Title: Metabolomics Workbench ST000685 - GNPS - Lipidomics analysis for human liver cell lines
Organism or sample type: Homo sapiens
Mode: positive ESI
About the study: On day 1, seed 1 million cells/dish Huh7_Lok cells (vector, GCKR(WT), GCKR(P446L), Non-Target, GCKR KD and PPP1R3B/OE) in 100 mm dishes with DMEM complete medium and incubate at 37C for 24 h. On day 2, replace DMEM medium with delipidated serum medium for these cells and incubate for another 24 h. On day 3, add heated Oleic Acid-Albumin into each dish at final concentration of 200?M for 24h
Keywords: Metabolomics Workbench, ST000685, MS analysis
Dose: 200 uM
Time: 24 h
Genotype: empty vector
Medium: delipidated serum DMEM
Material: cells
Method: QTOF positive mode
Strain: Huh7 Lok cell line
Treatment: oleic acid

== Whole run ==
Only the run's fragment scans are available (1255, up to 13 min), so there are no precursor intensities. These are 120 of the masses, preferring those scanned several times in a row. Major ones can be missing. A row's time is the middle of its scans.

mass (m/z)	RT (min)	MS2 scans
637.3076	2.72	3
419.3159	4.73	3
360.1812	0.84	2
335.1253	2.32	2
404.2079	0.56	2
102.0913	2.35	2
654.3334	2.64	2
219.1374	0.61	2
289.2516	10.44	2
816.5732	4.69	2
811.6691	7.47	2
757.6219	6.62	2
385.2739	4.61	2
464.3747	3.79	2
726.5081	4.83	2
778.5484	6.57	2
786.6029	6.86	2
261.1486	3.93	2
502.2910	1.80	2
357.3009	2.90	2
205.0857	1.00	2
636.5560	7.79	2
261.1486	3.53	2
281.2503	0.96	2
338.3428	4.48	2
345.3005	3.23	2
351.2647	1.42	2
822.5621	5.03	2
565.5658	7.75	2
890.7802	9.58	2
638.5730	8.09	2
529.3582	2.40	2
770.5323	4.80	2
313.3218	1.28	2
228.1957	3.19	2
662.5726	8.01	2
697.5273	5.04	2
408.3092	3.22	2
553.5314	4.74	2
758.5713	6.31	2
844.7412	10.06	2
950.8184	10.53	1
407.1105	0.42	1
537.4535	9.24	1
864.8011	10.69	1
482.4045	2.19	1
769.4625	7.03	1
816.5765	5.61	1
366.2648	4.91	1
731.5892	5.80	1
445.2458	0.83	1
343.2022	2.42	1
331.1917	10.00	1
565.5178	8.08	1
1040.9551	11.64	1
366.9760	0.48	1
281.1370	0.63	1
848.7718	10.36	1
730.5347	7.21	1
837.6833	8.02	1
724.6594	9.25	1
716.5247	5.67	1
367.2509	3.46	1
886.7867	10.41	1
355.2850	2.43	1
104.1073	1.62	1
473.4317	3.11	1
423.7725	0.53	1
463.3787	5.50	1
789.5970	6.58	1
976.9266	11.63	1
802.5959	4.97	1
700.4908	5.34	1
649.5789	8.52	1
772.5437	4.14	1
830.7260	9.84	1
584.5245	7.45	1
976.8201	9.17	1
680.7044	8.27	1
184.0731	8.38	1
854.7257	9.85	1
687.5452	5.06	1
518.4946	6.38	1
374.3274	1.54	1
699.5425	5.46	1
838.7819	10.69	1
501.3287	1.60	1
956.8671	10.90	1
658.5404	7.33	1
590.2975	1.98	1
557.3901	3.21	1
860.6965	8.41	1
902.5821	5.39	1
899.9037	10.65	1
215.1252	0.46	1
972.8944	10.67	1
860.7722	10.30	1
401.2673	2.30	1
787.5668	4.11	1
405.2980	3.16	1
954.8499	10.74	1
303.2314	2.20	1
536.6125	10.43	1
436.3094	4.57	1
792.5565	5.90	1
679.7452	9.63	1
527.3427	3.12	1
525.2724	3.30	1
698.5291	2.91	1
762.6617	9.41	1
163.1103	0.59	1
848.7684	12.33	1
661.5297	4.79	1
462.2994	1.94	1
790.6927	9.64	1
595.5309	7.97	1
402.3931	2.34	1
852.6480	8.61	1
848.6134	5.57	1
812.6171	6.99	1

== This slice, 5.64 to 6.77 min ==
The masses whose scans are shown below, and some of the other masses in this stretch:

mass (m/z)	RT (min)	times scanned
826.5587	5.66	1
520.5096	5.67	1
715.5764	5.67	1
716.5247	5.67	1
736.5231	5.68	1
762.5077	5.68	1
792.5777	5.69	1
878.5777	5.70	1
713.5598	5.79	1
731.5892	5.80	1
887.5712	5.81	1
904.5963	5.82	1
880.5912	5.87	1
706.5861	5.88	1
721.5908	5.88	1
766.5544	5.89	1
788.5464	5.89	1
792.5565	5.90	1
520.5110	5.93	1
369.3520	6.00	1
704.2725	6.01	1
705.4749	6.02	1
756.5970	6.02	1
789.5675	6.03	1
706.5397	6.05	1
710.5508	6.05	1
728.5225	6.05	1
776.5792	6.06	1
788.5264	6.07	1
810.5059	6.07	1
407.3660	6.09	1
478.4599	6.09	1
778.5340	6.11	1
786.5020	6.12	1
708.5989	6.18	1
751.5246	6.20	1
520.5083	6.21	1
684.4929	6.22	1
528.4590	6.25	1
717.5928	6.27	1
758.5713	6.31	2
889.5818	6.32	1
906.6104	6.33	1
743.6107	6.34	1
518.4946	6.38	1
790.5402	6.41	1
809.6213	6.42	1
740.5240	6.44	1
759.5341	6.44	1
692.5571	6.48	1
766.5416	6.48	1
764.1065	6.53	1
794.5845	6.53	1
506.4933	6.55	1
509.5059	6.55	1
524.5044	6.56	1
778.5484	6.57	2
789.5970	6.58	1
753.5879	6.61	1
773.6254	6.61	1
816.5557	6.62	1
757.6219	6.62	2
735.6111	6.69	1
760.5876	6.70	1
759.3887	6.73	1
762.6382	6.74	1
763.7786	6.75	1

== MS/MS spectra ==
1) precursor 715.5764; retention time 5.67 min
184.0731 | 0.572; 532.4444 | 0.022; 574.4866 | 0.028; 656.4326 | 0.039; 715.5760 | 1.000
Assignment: Lipid: SM 35:2;O2 (C40H79N2O6P, [M+H]+). Only the total of carbons and double bonds is known.
Peak formulas, by exact mass:
  m/z 715.5760 C40H80N2O6P+ (precursor)
  m/z 184.0731 C5H15NO4P+

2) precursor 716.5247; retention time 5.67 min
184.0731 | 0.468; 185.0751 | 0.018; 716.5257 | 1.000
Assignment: Ion formula C39H75NO8P+; adduct and structure open.
Peak formulas, by exact mass:
  m/z 716.5257 C39H75NO8P+ (precursor)
  m/z 184.0731 C5H15NO4P+

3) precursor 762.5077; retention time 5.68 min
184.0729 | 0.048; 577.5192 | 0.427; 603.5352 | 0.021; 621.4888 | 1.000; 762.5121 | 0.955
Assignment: Fragments are those of a phosphatidylethanolamine. Mass fits PE 38:7, C43H72NO8P, as [M+H]+.
Peak formulas, by exact mass:
  m/z 762.5121 C43H73NO8P+ (precursor)
  m/z 621.4888 C41H65O4+
  m/z 577.5192 C37H69O4+

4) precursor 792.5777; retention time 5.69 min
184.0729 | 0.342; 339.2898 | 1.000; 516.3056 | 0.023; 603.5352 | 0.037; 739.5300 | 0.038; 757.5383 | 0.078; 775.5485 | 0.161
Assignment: Ion formula C42H83NO10P+; adduct and structure open. Likely class: Glycerophospholipids.
Peak formulas, by exact mass:
  m/z 775.5485 C42H80O10P+ loss of NH3
  m/z 757.5383 C42H78O9P+ loss of H2O + NH3
  m/z 339.2898 C21H39O3+
  m/z 184.0729 C5H15NO4P+

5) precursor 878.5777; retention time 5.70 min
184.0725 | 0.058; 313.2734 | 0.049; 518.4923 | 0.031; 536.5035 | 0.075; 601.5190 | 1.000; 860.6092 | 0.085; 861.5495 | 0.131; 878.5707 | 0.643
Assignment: Lipid: PI 36:3 (C45H81O13P, [M+NH4]+).
Peak formulas, by exact mass:
  m/z 878.5707 C45H85NO13P+ (precursor)
  m/z 861.5495 C45H82O13P+ loss of NH3
  m/z 601.5190 C39H69O4+
  m/z 536.5035 C34H66NO3+
  m/z 313.2734 C19H37O3+

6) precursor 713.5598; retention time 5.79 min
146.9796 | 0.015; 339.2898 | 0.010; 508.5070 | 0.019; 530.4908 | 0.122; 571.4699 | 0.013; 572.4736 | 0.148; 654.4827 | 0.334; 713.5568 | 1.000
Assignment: [M+Na]+ of SM 33:0;O2, C38H79N2O6P.
Peak formulas, by exact mass:
  m/z 713.5568 C38H79N2NaO6P+ (precursor)
  m/z 654.4827 C35H70NNaO6P+ loss of C3H9N
  m/z 572.4736 C31H68NNaO4P+
  m/z 508.5070 C33H66NO2+

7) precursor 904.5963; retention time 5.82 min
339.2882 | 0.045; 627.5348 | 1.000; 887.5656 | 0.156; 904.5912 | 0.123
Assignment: Ion C47H87NO13P+, likely [M+NH4]+ of C47H83O13P; structure open. Likely class: Glycerophospholipids.
Peak formulas, by exact mass:
  m/z 904.5912 C47H87NO13P+ (precursor)
  m/z 887.5656 C47H84O13P+ loss of NH3
  m/z 627.5348 C41H71O4+
  m/z 339.2882 C21H39O3+

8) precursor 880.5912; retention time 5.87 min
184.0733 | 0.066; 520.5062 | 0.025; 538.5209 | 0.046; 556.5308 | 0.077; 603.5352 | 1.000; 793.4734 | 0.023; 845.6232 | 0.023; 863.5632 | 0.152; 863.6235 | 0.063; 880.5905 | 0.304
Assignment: PI 36:2, C45H83O13P, [M+NH4]+; phosphatidylinositol by its class-specific fragments.
Peak formulas, by exact mass:
  m/z 880.5905 C45H87NO13P+ (precursor)
  m/z 863.5632 C45H84O13P+ loss of NH3
  m/z 603.5352 C39H71O4+
  m/z 556.5308 C34H70NO4+
  m/z 538.5209 C34H68NO3+

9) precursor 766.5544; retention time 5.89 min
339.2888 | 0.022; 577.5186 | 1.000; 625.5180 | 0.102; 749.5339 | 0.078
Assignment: Ion C40H81NO10P+, likely [M+NH4]+ of C40H77O10P; structure open.
Peak formulas, by exact mass:
  m/z 749.5339 C40H78O10P+ loss of NH3
  m/z 625.5180 C34H74O7P+
  m/z 577.5186 C37H69O4+

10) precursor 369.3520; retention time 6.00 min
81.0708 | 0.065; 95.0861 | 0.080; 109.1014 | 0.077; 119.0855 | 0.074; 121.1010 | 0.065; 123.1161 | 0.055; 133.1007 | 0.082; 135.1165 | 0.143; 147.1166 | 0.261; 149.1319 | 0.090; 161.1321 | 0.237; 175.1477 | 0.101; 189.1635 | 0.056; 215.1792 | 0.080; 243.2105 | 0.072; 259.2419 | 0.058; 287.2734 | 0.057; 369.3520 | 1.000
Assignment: Ion formula C27H45+; adduct and structure open.
Peak formulas, by exact mass:
  m/z 369.3520 C27H45+ (precursor)
  m/z 287.2734 C21H35+ loss of C6H10
  m/z 259.2419 C19H31+
  m/z 243.2105 C18H27+
  m/z 215.1792 C16H23+
  m/z 189.1635 C14H21+
  m/z 175.1477 C13H19+
  m/z 161.1321 C12H17+
  m/z 149.1319 C11H17+
  m/z 147.1166 C11H15+
  m/z 135.1165 C10H15+
  m/z 133.1007 C10H13+
  m/z 123.1161 C9H15+
  m/z 121.1010 C9H13+
  m/z 119.0855 C9H11+
  m/z 109.1014 C8H13+
  m/z 95.0861 C7H11+
  m/z 81.0708 C6H9+

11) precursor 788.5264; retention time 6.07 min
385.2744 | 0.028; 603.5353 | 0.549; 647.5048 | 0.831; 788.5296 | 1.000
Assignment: Fragments are those of a phosphatidylethanolamine. Mass fits PE 40:8, C45H74NO8P, as [M+H]+.
Peak formulas, by exact mass:
  m/z 788.5296 C45H75NO8P+ (precursor)
  m/z 647.5048 C43H67O4+
  m/z 603.5353 C39H71O4+

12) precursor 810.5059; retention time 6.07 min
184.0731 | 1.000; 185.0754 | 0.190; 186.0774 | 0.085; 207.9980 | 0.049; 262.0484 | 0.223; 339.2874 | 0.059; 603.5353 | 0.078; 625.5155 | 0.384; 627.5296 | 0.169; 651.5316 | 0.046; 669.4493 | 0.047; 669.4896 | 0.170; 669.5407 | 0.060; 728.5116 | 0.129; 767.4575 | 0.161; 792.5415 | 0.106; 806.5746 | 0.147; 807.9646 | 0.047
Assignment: Comes out with scan 11, and together they fit one molecule, C45H74NO8P, as [M+H]+ there and [M+Na]+ here. So this ion is probably C45H74NNaO8P+.
Peak formulas, by exact mass:
  m/z 767.4575 C43H69NaO8P+ loss of C2H5N
  m/z 207.9980 C3H8NNaO6P+

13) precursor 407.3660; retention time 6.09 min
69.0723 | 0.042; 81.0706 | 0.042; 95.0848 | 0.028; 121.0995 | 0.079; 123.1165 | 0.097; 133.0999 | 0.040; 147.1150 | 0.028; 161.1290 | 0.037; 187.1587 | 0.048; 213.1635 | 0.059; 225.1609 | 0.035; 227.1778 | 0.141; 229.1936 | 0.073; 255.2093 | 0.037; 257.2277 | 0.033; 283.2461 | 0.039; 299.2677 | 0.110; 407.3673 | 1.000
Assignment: Ion formula probably C30H47+. This scan alone may not settle the call.

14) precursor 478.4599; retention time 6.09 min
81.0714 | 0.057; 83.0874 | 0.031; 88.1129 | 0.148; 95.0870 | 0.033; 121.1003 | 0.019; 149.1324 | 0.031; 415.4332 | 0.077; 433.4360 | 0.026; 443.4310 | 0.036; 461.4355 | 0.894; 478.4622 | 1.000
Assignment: Tentative formulas, best first: C31H60NO2+, score 0.64. If C31H60NO2+: fragment formulas: 461.4355 C31H57O2+, 88.1129 C5H14N+.

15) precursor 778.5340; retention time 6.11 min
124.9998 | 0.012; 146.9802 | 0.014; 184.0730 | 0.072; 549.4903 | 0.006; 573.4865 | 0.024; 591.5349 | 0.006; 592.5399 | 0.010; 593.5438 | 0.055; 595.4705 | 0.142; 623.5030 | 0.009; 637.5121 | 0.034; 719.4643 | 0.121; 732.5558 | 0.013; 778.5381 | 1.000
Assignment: Ion formula probably C44H77NO8P+. Likely class: Glycerophospholipids.
Peak formulas, by exact mass:
  m/z 778.5381 C44H77NO8P+ (precursor)
  m/z 719.4643 C41H68O8P+ loss of C3H9N
  m/z 591.5349 C38H71O4+
  m/z 573.4865 C37H65O4+
  m/z 184.0730 C5H15NO4P+
  m/z 124.9998 C2H6O4P+

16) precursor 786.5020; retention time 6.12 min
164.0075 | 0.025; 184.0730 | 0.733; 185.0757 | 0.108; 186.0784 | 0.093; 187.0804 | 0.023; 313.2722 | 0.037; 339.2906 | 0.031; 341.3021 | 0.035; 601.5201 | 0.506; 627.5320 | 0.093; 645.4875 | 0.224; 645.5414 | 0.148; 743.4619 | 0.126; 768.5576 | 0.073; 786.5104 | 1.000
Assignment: Ion formula probably C43H74NNaO8P+. Likely class: Glycerophospholipids.
Peak formulas, by exact mass:
  m/z 786.5104 C43H74NNaO8P+ (precursor)
  m/z 743.4619 C41H69NaO8P+ loss of C2H5N
  m/z 601.5201 C39H69O4+
  m/z 341.3021 C21H41O3+
  m/z 339.2906 C21H39O3+
  m/z 313.2722 C19H37O3+

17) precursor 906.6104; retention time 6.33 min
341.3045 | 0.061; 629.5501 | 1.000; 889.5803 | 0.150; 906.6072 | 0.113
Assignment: A weak lead: PI 38:3, C47H85O13P, [M+NH4]+.
Peak formulas, by exact mass:
  m/z 906.6072 C47H89NO13P+ (precursor)
  m/z 889.5803 C47H86O13P+ loss of NH3
  m/z 629.5501 C41H73O4+
  m/z 341.3045 C21H41O3+

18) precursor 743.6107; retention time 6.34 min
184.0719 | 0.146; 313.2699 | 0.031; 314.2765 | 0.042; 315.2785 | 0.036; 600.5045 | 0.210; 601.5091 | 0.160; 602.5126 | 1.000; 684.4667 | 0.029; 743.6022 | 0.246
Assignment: A weak lead: SM 37:2;O2, C42H83N2O6P, [M+H]+. This scan alone may not settle the call.
Peak formulas, by exact mass:
  m/z 743.6022 C42H84N2O6P+ (precursor)
  m/z 184.0719 C5H15NO4P+

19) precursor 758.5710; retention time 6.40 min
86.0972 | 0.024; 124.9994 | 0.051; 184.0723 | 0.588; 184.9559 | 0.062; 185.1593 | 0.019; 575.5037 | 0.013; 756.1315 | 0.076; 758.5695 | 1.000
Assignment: Lipid: PC 34:2 (C42H80NO8P, [M+H]+).
Peak formulas, by exact mass:
  m/z 758.5695 C42H81NO8P+ (precursor)
  m/z 184.0723 C5H15NO4P+
  m/z 124.9994 C2H6O4P+
  m/z 86.0972 C5H12N+

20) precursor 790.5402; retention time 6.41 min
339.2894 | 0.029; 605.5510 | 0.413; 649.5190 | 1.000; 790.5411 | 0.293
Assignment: Level 3: PE 40:7 | C45H76NO8P | [M+H]+.
Peak formulas, by exact mass:
  m/z 790.5411 C45H77NO8P+ (precursor)
  m/z 649.5190 C43H69O4+
  m/z 605.5510 C39H73O4+

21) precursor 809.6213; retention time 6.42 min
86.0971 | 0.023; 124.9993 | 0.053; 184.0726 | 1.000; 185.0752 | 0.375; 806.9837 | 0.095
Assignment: Ion formula probably C47H87NO7P+.

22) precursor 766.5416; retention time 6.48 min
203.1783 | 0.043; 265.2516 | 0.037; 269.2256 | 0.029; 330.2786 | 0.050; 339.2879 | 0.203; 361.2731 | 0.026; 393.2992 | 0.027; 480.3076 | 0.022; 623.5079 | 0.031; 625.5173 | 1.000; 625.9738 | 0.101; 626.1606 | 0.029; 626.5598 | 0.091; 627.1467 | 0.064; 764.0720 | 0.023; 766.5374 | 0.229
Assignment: Level 3: PE 38:5 | C43H76NO8P | [M+H]+.
Peak formulas, by exact mass:
  m/z 766.5374 C43H77NO8P+ (precursor)
  m/z 625.5173 C41H69O4+
  m/z 339.2879 C21H39O3+
  m/z 330.2786 C22H36NO+
  m/z 203.1783 C15H23+

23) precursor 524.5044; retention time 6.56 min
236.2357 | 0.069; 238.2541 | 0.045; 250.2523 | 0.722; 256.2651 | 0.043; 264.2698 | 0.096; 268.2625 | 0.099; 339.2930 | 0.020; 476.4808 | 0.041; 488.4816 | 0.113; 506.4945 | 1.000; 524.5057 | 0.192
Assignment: A weak lead: Cer 33:1;O2, C33H65NO3, [M+H]+.
Peak formulas, by exact mass:
  m/z 524.5057 C33H66NO3+ (precursor)
  m/z 506.4945 C33H64NO2+ loss of H2O
  m/z 488.4816 C33H62NO+ loss of 2 H2O
  m/z 476.4808 C32H62NO+ loss of CH4O2
  m/z 268.2625 C17H34NO+
  m/z 264.2698 C18H34N+
  m/z 250.2523 C17H32N+
  m/z 238.2541 C16H32N+
  m/z 236.2357 C16H30N+

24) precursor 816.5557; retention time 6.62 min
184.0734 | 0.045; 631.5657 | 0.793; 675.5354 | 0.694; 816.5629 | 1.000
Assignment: Level 4: C47H79NO8P+.
Peak formulas, by exact mass:
  m/z 675.5354 C45H71O4+
  m/z 631.5657 C41H75O4+
  m/z 184.0734 C5H15NO4P+

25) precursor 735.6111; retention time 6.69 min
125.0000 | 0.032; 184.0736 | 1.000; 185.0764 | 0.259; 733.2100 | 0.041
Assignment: Tentative formulas, best first: C40H83N2O9+, score 0.11.

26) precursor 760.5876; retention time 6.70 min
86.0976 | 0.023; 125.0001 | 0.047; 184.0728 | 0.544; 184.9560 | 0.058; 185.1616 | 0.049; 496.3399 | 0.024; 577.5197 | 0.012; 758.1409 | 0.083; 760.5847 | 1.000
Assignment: Lipid: PC 34:1 (C42H82NO8P, [M+H]+).
Peak formulas, by exact mass:
  m/z 760.5847 C42H83NO8P+ (precursor)
  m/z 496.3399 C24H51NO7P+
  m/z 184.0728 C5H15NO4P+
  m/z 125.0001 C2H6O4P+

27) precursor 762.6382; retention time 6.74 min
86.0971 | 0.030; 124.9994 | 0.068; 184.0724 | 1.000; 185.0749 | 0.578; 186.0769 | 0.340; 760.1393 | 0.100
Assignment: ether phosphatidylcholine; PC O-35:0; C43H88NO7P; [M+H]+. Sum composition; the individual chains are not resolved.
Peak formulas, by exact mass:
  m/z 186.0769 C8H12NO4+
  m/z 184.0724 C5H15NO4P+
  m/z 124.9994 C2H6O4P+

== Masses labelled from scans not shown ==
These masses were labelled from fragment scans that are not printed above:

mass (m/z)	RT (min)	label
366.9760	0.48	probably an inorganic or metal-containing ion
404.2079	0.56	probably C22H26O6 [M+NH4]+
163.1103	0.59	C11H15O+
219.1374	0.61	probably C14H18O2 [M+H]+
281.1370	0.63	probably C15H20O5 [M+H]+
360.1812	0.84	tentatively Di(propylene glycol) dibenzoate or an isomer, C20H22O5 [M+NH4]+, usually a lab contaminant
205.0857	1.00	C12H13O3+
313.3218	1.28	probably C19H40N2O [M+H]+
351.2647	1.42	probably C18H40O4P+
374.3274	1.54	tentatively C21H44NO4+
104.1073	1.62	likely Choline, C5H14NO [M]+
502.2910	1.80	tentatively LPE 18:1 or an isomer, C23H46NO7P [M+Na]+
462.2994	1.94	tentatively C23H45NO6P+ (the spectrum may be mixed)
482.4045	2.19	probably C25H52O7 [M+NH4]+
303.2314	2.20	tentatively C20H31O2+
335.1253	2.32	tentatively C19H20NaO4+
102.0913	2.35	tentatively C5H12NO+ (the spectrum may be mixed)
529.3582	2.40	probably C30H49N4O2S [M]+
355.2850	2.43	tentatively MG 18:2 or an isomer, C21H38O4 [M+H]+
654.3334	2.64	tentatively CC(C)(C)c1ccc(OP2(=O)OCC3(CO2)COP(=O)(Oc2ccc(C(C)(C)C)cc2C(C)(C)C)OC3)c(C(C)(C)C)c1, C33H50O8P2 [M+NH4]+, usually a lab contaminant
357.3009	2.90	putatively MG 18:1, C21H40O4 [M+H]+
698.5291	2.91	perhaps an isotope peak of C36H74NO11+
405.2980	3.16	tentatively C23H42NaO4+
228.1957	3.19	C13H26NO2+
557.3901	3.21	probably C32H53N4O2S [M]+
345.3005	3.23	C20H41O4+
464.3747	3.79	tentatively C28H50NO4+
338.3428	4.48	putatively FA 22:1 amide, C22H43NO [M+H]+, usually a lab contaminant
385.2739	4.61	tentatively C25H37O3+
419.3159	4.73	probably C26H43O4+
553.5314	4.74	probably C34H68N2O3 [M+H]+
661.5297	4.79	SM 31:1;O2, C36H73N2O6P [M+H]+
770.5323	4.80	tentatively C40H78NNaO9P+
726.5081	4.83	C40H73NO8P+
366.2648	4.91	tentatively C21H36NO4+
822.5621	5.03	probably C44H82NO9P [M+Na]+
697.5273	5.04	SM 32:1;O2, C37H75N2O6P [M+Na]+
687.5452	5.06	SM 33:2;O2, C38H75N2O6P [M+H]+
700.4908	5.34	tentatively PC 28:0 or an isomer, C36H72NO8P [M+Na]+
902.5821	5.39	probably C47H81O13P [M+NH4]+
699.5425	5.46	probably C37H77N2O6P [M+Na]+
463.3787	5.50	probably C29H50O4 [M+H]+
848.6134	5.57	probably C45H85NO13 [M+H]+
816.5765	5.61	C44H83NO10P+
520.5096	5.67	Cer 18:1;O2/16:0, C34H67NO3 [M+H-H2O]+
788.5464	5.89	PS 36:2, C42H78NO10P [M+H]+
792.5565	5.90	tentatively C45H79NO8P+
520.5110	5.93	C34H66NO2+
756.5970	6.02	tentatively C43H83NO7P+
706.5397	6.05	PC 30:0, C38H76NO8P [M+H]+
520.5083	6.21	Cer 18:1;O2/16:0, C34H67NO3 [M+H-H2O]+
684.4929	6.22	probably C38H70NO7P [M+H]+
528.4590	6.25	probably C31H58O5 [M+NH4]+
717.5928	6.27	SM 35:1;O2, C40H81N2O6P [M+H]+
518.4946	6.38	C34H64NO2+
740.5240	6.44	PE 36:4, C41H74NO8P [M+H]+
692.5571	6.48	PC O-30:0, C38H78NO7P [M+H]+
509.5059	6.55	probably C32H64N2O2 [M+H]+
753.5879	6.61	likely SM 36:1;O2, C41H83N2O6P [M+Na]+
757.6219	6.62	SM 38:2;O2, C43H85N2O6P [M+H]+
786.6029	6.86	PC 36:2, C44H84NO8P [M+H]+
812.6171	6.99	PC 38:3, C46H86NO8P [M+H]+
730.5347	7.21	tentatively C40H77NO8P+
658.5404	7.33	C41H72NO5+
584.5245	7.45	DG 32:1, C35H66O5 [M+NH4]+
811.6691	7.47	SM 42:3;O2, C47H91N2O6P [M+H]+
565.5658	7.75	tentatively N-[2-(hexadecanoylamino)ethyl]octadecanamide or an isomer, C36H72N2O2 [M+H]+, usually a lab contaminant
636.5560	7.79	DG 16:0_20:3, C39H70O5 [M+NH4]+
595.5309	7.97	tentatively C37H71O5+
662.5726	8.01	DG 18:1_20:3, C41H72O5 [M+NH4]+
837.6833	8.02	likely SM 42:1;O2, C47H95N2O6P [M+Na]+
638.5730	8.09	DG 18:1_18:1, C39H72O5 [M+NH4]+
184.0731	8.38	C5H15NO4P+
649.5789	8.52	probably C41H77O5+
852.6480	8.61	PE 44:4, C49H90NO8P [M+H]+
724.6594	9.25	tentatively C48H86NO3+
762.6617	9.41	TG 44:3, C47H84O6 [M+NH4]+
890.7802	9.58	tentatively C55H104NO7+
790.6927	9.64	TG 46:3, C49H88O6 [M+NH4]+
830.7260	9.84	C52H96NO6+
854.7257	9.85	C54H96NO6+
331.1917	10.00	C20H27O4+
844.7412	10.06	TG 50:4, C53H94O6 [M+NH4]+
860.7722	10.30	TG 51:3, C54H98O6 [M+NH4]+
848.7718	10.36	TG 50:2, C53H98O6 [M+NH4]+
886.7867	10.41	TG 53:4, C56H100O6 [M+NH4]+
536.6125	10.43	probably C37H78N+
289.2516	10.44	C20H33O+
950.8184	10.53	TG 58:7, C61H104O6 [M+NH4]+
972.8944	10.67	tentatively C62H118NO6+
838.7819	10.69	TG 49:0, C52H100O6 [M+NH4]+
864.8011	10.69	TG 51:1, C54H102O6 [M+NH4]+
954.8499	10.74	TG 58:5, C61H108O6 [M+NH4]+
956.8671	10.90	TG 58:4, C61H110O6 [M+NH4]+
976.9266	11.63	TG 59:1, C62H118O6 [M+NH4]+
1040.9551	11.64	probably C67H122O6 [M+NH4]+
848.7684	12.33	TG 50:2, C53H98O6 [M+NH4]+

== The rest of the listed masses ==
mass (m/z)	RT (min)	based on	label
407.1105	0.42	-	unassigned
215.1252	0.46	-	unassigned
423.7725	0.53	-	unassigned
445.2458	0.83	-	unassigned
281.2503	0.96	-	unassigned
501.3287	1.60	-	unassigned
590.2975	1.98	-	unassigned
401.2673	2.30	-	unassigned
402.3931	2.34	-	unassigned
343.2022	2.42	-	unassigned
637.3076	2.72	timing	probably [M+H]+ of the molecule that gives 654.3334 (C33H50O8P2), usually a lab contaminant
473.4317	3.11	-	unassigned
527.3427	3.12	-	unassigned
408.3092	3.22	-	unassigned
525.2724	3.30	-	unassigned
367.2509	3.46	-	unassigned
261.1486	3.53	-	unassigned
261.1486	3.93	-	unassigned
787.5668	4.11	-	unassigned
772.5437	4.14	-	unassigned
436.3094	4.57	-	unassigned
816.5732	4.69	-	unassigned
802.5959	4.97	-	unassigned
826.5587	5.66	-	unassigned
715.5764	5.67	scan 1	SM 35:2;O2, C40H79N2O6P [M+H]+
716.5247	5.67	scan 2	C39H75NO8P+
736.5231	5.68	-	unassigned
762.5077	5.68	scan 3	PE 38:7, C43H72NO8P [M+H]+
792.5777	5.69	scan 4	C42H83NO10P+
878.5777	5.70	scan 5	PI 36:3, C45H81O13P [M+NH4]+
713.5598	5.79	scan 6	SM 33:0;O2, C38H79N2O6P [M+Na]+
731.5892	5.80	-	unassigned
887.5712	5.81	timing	probably [M+H]+ of the molecule that gives 904.5963 (C47H83O13P)
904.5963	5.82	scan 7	probably C47H83O13P [M+NH4]+
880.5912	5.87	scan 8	PI 36:2, C45H83O13P [M+NH4]+
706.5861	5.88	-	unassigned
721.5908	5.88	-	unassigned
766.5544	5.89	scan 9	probably C40H77O10P [M+NH4]+
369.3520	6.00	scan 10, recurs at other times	C27H45+ (perhaps background, or a peak's tail)
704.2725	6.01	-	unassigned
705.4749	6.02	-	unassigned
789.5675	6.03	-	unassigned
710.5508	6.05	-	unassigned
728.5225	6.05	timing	probably [M+Na]+ of the molecule that gives 706.5397 (PC 30:0)
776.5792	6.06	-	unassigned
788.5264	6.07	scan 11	PE 40:8, C45H74NO8P [M+H]+
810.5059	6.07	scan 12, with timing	probably [M+Na]+ of the molecule that gives 788.5264 (PE 40:8)
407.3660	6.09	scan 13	tentatively C30H47+
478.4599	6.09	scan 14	unassigned
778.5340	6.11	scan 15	tentatively C44H77NO8P+
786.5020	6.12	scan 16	tentatively C43H74NNaO8P+
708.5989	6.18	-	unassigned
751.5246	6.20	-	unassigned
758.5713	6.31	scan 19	PC 34:2, C42H80NO8P [M+H]+
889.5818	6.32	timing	probably [M+H]+ of the molecule that gives 906.6104 (tentatively PI 38:3)
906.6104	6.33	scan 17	tentatively PI 38:3, C47H85O13P [M+NH4]+
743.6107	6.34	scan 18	tentatively SM 37:2;O2, C42H83N2O6P [M+H]+
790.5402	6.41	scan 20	PE 40:7, C45H76NO8P [M+H]+
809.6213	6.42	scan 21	perhaps an isotope peak of C47H87NO7P+
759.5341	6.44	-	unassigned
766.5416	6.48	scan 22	PE 38:5, C43H76NO8P [M+H]+
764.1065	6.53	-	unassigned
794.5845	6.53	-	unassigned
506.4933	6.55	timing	probably [M+H-H2O]+ of the molecule that gives 524.5044 (tentatively Cer 33:1;O2)
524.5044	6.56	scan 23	tentatively Cer 33:1;O2, C33H65NO3 [M+H]+
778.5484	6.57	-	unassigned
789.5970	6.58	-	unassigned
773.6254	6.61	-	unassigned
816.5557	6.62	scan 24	C47H79NO8P+
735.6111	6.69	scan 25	unassigned
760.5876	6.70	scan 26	PC 34:1, C42H82NO8P [M+H]+
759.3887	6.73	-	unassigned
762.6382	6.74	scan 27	PC O-35:0, C43H88NO7P [M+H]+
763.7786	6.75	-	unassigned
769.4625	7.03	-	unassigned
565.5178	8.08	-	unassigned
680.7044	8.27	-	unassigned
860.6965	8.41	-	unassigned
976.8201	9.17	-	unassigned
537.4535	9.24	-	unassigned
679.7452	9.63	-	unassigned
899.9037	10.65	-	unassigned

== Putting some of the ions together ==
- At 2.64 min, 2 masses probably come from one molecule, tentatively CC(C)(C)c1ccc(OP2(=O)OCC3(CO2)COP(=O)(Oc2ccc(C(C)(C)C)cc2C(C)(C)C)OC3)c(C(C)(C)C)c1 (C33H50O8P2), usually a lab contaminant: 654.3334 [M+NH4]+ and 637.3076 [M+H]+.
- At 5.82 min, 2 masses probably come from one molecule, C47H83O13P: 904.5963 [M+NH4]+ and 887.5712 [M+H]+.
- At 6.05 min, 2 masses probably come from one molecule, PC 30:0 (C38H76NO8P): 706.5397 [M+H]+ and 728.5225 [M+Na]+.
- At 6.07 min, 2 masses probably come from one molecule, PE 40:8 (C45H74NO8P): 788.5264 [M+H]+ and 810.5059 [M+Na]+.
- At 6.33 min, 2 masses probably come from one molecule, tentatively PI 38:3 (C47H85O13P): 906.6104 [M+NH4]+ and 889.5818 [M+H]+.
- At 6.56 min, 2 masses probably come from one molecule, tentatively Cer 33:1;O2 (C33H65NO3): 524.5044 [M+H]+ and 506.4933 [M+H-H2O]+.